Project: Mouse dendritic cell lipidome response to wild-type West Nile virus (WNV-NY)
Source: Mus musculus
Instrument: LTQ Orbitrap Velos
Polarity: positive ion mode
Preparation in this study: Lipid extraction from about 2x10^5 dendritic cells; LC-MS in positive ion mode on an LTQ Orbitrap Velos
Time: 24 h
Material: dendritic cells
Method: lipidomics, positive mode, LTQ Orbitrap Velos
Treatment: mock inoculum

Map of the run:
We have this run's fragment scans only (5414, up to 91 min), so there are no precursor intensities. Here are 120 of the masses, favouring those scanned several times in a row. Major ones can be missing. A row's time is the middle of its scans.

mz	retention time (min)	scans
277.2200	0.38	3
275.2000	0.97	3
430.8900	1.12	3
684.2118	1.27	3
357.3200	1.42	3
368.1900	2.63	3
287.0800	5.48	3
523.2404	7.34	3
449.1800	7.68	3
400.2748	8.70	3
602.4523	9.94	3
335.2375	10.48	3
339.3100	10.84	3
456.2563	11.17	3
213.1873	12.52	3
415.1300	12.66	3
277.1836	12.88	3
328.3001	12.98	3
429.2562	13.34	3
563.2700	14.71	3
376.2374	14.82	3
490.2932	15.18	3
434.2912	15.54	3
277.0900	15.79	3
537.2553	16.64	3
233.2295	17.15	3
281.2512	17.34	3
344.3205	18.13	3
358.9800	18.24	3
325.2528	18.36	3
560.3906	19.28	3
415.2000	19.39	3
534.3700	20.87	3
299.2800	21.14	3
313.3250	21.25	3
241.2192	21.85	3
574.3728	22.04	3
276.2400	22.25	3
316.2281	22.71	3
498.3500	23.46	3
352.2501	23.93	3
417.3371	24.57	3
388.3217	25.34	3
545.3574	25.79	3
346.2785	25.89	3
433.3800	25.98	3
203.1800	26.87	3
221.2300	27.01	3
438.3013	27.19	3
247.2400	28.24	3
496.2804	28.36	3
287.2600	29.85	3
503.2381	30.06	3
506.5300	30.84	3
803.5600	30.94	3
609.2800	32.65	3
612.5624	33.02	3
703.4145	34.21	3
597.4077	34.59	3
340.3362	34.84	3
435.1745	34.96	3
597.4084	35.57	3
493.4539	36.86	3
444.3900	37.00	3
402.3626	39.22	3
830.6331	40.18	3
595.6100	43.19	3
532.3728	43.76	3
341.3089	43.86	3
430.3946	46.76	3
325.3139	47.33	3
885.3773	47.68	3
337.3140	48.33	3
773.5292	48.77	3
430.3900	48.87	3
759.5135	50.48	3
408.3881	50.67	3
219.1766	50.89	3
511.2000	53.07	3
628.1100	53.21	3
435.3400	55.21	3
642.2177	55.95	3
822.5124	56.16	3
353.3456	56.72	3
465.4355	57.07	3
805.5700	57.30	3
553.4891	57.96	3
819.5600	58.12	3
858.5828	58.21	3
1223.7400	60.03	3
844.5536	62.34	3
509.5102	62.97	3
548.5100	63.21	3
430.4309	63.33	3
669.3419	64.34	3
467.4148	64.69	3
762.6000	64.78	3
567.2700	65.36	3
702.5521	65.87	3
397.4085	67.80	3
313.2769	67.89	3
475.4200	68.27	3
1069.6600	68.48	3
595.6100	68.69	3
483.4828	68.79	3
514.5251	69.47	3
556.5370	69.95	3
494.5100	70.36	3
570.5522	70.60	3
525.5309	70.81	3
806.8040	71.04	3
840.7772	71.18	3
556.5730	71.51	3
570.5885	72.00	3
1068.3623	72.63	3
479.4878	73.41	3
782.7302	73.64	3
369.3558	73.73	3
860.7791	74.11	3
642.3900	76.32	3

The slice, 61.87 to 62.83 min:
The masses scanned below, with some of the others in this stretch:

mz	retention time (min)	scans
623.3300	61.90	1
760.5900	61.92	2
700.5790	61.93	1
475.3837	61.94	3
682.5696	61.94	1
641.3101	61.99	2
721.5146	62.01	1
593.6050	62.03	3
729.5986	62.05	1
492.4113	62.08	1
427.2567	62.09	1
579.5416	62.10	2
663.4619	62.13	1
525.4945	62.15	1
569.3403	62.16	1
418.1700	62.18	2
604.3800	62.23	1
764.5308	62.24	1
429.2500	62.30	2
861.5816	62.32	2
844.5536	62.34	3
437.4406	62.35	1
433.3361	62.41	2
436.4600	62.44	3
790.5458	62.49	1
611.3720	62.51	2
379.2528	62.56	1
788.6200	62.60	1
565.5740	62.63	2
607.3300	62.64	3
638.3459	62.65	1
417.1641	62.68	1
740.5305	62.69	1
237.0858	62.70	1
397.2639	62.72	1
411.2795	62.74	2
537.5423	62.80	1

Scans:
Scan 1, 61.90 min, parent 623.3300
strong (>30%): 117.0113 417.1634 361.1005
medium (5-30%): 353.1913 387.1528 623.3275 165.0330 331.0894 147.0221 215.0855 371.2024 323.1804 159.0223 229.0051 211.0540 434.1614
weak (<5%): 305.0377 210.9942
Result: Candidate ion formulas, none certain: C33H53O7P2+ 0.31.

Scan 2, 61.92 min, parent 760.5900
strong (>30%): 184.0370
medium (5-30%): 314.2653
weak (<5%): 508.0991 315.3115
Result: Ion formula C42H83NO8P+; adduct and structure open. This scan alone may not settle the call.

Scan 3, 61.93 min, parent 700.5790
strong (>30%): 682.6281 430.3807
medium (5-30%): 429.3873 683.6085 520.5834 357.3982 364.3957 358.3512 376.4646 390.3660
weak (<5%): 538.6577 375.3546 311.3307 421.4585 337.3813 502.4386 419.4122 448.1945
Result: Ion formula C40H78NO8+; adduct and structure open. This scan alone may not settle the call. Some main peaks are unassigned, so the spectrum may be mixed.

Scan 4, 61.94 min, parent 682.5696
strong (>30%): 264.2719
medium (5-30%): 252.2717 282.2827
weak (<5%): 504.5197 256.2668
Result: Probably HexCer 34:1;O2, C40H77NO8, as [M+H-H2O]+.
Peak formulas, by exact mass:
  252.2717 = C17H34N+
  264.2719 = C18H34N+
  282.2827 = C18H36NO+

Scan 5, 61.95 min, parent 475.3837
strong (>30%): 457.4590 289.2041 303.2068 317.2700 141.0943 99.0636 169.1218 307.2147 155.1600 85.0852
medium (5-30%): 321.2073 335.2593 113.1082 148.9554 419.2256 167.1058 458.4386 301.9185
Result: Ion formula C30H51O4+; adduct and structure open. This scan alone may not settle the call. Some main peaks are unassigned, so the spectrum may be mixed.

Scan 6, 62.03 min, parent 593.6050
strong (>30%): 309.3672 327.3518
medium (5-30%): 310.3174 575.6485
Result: Ion formula C38H77N2O2+; adduct and structure open. This scan alone may not settle the call. Some main peaks are unassigned, so the spectrum may be mixed.

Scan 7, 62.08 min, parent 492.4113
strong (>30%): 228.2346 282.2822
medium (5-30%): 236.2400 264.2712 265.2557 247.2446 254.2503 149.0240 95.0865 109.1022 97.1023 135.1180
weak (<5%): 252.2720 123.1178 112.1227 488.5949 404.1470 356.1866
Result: Candidate ion formulas, none certain: C30H54NO4+ 0.38. Low-mass fragments fit 135.1180 C10H15+, 109.1022 C8H13+, 97.1023 C7H13+, 95.0865 C7H11+.

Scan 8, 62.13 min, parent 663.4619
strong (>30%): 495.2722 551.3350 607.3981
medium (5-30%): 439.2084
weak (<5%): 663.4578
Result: [M+H]+ of C42H63O4P, probably Tris(2,4-di-tert-butylphenyl)phosphate, CC(C)(C)c1ccc(OP(=O)(Oc2ccc(C(C)(C)C)cc2C(C)(C)C)Oc2ccc(C(C)(C)C)cc2C(C)(C)C)c(C(C)(C)C)c1. Likely class: Organic phosphoric acids and derivatives.
Structure candidates for C42H63O4P [M+H]+, most likely first:
  Tris(2,4-di-tert-butylphenyl)phosphate, CC(C)(C)c1ccc(OP(=O)(Oc2ccc(C(C)(C)C)cc2C(C)(C)C)Oc2ccc(C(C)(C)C)cc2C(C)(C)C)c(C(C)(C)C)c1: 0.80
  tris(3,5-ditert-butylphenyl) phosphate, CC(C)(C)c1cc(OP(=O)(Oc2cc(C(C)(C)C)cc(C(C)(C)C)c2)Oc2cc(C(C)(C)C)cc(C(C)(C)C)c2)cc(C(C)(C)C)c1: 0.04
  none of these: 0.16
Peak formulas, by exact mass:
  439.2084 = C26H32O4P+
  495.2722 = C30H40O4P+ (C12H24 lost)
  551.3350 = C34H48O4P+ (C8H16 lost)
  607.3981 = C38H56O4P+ (C4H8 lost)
  663.4578 = precursor

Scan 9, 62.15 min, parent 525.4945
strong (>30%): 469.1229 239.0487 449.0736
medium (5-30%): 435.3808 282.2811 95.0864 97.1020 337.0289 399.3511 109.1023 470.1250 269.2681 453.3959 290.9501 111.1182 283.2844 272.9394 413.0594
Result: Low-mass fragments fit 111.1182 C8H15+, 109.1023 C8H13+, 97.1020 C7H13+, 95.0864 C7H11+.

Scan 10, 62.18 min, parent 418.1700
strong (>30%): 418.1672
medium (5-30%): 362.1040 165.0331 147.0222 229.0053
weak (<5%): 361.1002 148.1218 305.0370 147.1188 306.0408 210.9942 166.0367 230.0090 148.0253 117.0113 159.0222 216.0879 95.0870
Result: Low-mass fragments fit 147.1188 C11H15+, 95.0870 C7H11+.

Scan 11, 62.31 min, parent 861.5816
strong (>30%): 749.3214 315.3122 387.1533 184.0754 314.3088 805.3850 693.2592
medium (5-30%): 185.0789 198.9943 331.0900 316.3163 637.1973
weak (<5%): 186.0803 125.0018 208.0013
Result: Ion formula probably C48H82N2O9P+.

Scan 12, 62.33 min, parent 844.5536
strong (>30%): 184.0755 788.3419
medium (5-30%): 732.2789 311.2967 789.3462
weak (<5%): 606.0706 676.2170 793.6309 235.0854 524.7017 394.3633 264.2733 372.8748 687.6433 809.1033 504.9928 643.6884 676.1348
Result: A weak lead: PC 40:9;O, C48H78NO9P, [M+H]+.
Peak formulas, by exact mass:
  184.0755 = C5H15NO4P+
  311.2967 = C20H39O2+

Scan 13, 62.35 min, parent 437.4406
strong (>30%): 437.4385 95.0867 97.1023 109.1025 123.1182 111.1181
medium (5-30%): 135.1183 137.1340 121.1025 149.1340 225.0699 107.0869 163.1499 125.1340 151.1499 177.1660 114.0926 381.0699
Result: C29H57O2+; most likely C29H56O2 as [M+H]+. No structure assigned.
Peak formulas, by exact mass:
  95.0867 = C7H11+
  97.1023 = C7H13+
  107.0869 = C8H11+
  109.1025 = C8H13+
  111.1181 = C8H15+
  121.1025 = C9H13+
  123.1182 = C9H15+
  125.1340 = C9H17+
  135.1183 = C10H15+
  137.1340 = C10H17+
  149.1340 = C11H17+
  151.1499 = C11H19+
  163.1499 = C12H19+
  177.1660 = C13H21+
  437.4385 = precursor

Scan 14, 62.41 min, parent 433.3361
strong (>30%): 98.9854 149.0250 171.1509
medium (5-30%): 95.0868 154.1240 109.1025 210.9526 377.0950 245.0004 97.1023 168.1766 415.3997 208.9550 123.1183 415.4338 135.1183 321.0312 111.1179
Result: Ion formula probably C27H45O4+. This scan alone may not settle the call.

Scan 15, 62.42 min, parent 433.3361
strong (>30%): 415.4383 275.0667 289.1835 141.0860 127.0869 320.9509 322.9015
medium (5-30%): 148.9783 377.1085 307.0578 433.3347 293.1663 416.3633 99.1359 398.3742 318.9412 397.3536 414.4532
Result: Ion formula probably C27H45O4+. This scan alone may not settle the call. Some main peaks are unassigned, so the spectrum may be mixed.

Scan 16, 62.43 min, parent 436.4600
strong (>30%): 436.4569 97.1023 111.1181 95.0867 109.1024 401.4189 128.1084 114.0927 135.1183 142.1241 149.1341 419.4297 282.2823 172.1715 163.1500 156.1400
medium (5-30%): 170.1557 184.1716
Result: Low-mass fragments fit 163.1500 C12H19+, 149.1341 C11H17+, 135.1183 C10H15+, 114.0927 C6H12NO+, 111.1181 C8H15+, 109.1024 C8H13+, 97.1023 C7H13+, 95.0867 C7H11+.

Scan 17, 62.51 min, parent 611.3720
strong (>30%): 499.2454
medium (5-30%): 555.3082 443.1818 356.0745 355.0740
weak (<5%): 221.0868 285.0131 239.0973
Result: Ion formula probably C40H52O3P+.
Structure candidates for C40H51O3P [M+H]+, most likely first:
  CC(C)(C)c1ccc(OP(Oc2ccc(-c3ccccc3)cc2)Oc2ccc(C(C)(C)C)cc2C(C)(C)C)c(C(C)(C)C)c1 (in silico): 0.10
  none of these: 0.90
Peak formulas, by exact mass:
  443.1818 = C28H28O3P+ (C12H24 lost)
  499.2454 = C32H36O3P+ (C8H16 lost)
  555.3082 = C36H44O3P+ (C4H8 lost)

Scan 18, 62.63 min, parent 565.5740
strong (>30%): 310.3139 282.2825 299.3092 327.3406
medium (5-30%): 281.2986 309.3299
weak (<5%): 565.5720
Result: Likely N-[2-(hexadecanoylamino)ethyl]octadecanamide, CCCCCCCCCCCCCCCCCC(=O)NCCNC(=O)CCCCCCCCCCCCCCC or a close isomer (C36H72N2O2, [M+H]+). Likely class: Fatty Acyls.
Peak formulas, by exact mass:
  281.2986 = C18H37N2+
  282.2825 = C18H36NO+
  299.3092 = C18H39N2O+
  309.3299 = C20H41N2+
  310.3139 = C20H40NO+
  327.3406 = C20H43N2O+
  565.5720 = precursor

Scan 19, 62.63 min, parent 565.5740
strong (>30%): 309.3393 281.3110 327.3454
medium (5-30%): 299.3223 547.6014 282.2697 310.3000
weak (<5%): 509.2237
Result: Ion formula C36H73N2O2+; adduct and structure open. This scan alone may not settle the call.

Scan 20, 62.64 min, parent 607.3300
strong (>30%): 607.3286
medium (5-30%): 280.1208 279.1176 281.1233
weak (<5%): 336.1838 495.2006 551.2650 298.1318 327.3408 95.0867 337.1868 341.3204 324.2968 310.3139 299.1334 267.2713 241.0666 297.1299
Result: Low-mass fragments fit 95.0867 C7H11+.

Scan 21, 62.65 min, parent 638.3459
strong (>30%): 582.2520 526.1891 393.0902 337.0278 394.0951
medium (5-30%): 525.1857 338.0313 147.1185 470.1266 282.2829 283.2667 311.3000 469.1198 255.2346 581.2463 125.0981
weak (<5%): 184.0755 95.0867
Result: Low-mass fragments fit 147.1185 C11H15+, 125.0981 C8H13O+.

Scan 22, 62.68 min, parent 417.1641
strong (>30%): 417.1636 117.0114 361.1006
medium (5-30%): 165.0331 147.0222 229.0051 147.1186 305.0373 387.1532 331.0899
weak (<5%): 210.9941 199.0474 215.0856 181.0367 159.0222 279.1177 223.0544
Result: Tentatively CC(C)(C)c1ccc(OP2OCC3(COP(O)OC3)CO2)c(C(C)(C)C)c1 or a related isomer (C19H30O6P2, [M+H]+).
Structure candidates for C19H30O6P2 [M+H]+, most likely first:
  CC(C)(C)c1ccc(OP2OCC3(COP(O)OC3)CO2)c(C(C)(C)C)c1: 0.35
  CC(C)(C)c1cccc(C(C)(C)C)c1OP1OCC2(COP(O)OC2)CO1 (in silico): 0.03
  none of these: 0.62
Peak formulas, by exact mass:
  147.0222 = C5H8O3P+
  147.1186 = C11H15+
  210.9941 = C5H9O5P2+
  229.0051 = C5H11O6P2+ (C14H20 lost)
  305.0373 = C11H15O6P2+ (C8H16 lost)
  331.0899 = C14H21O5P2+ (C5H10O lost)
  361.1006 = C15H23O6P2+ (C4H8 lost)
  387.1532 = C18H29O5P2+ (CH2O lost)
  417.1636 = precursor

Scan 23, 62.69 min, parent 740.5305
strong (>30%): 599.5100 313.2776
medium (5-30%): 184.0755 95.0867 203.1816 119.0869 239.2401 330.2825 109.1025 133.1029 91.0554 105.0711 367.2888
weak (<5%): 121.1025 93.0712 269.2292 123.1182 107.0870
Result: Ion formula C41H75NO8P+; adduct and structure open. Likely class: Glycerophospholipids.
Peak formulas, by exact mass:
  91.0554 = C7H7+
  93.0712 = C7H9+
  95.0867 = C7H11+
  105.0711 = C8H9+
  109.1025 = C8H13+
  119.0869 = C9H11+
  121.1025 = C9H13+
  123.1182 = C9H15+
  133.1029 = C10H13+
  184.0755 = C5H15NO4P+
  203.1816 = C15H23+
  239.2401 = C16H31O+
  269.2292 = C20H29+
  313.2776 = C19H37O3+
  330.2825 = C22H36NO+
  367.2888 = C22H39O4+
  599.5100 = C39H67O4+ (C2H8NO4P lost)

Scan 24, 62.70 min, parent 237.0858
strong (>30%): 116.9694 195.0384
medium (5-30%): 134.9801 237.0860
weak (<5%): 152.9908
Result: Likely calcium adduct ion: CaC8H21O3S+.

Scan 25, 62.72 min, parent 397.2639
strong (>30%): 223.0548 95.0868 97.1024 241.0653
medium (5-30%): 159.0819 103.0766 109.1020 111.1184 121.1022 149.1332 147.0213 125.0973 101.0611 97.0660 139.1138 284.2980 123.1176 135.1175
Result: Low-mass fragments fit 139.1138 C9H15O+, 123.1176 C9H15+, 121.1022 C9H13+, 111.1184 C8H15+, 109.1020 C8H13+, 103.0766 C5H11O2+, 101.0611 C5H9O2+, 97.1024 C7H13+, 97.0660 C6H9O+, 95.0868 C7H11+.

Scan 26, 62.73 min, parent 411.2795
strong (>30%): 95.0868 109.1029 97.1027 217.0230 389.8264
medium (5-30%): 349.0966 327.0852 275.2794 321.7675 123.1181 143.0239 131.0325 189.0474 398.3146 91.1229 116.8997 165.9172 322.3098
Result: Ion formula probably C23H39O6+. This scan alone may not settle the call.

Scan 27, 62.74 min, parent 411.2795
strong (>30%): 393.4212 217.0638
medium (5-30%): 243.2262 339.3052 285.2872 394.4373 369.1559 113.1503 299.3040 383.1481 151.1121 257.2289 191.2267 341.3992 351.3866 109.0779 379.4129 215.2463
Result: Ion formula probably C23H39O6+. This scan alone may not settle the call.

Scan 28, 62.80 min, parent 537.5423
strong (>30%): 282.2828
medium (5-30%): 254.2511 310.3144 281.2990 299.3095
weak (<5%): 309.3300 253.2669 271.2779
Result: C34H69N2O2+; most likely C34H68N2O2 as [M+H]+. No structure assigned.
Peak formulas, by exact mass:
  254.2511 = C16H32NO+
  281.2990 = C18H37N2+
  282.2828 = C18H36NO+
  299.3095 = C18H39N2O+
  310.3144 = C20H40NO+

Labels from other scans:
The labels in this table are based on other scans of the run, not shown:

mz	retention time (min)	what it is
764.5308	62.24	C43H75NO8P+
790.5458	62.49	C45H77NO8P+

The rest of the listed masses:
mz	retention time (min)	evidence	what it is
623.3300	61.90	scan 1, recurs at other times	unlabelled (perhaps background, or a peak's tail)
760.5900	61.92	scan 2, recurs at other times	probably C42H83NO8P+ (perhaps background, or a peak's tail)
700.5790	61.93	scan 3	probably C40H78NO8+ (the spectrum may be mixed)
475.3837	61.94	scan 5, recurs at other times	probably C30H51O4+ (the spectrum may be mixed) (perhaps background, or a peak's tail)
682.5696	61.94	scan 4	likely HexCer 34:1;O2, C40H77NO8 [M+H-H2O]+
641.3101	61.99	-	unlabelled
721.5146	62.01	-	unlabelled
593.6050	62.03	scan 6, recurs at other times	probably C38H77N2O2+ (the spectrum may be mixed) (perhaps background, or a peak's tail)
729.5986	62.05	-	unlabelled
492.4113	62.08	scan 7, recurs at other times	unlabelled (perhaps background, or a peak's tail)
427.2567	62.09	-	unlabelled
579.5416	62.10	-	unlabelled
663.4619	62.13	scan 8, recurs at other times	likely Tris(2,4-di-tert-butylphenyl)phosphate, C42H63O4P [M+H]+, usually a lab contaminant (perhaps background, or a peak's tail)
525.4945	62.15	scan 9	unlabelled
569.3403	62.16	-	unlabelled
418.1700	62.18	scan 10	unlabelled
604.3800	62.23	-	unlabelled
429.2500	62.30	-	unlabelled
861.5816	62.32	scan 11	tentatively C48H82N2O9P+
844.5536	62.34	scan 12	tentatively PC 40:9;O, C48H78NO9P [M+H]+
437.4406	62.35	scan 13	probably C29H56O2 [M+H]+
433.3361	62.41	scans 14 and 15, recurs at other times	tentatively C27H45O4+ (perhaps background, or a peak's tail)
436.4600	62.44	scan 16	unlabelled
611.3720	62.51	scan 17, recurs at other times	tentatively C40H52O3P+ (perhaps background, or a peak's tail)
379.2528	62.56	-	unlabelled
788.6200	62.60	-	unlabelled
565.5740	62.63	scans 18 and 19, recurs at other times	likely N-[2-(hexadecanoylamino)ethyl]octadecanamide or an isomer, C36H72N2O2 [M+H]+, usually a lab contaminant (perhaps background, or a peak's tail)
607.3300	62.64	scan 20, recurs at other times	unlabelled (perhaps background, or a peak's tail)
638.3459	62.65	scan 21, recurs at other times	unlabelled (perhaps background, or a peak's tail)
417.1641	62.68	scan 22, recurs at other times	tentatively CC(C)(C)c1ccc(OP2OCC3(COP(O)OC3)CO2)c(C(C)(C)C)c1 or an isomer, C19H30O6P2 [M+H]+, usually a lab contaminant (perhaps background, or a peak's tail)
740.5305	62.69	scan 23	C41H75NO8P+
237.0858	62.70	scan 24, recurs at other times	probably a calcium adduct ion (perhaps background, or a peak's tail)
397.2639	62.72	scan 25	unlabelled
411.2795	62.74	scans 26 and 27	tentatively C23H39O6+
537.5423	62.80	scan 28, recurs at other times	probably C34H68N2O2 [M+H]+ (perhaps background, or a peak's tail)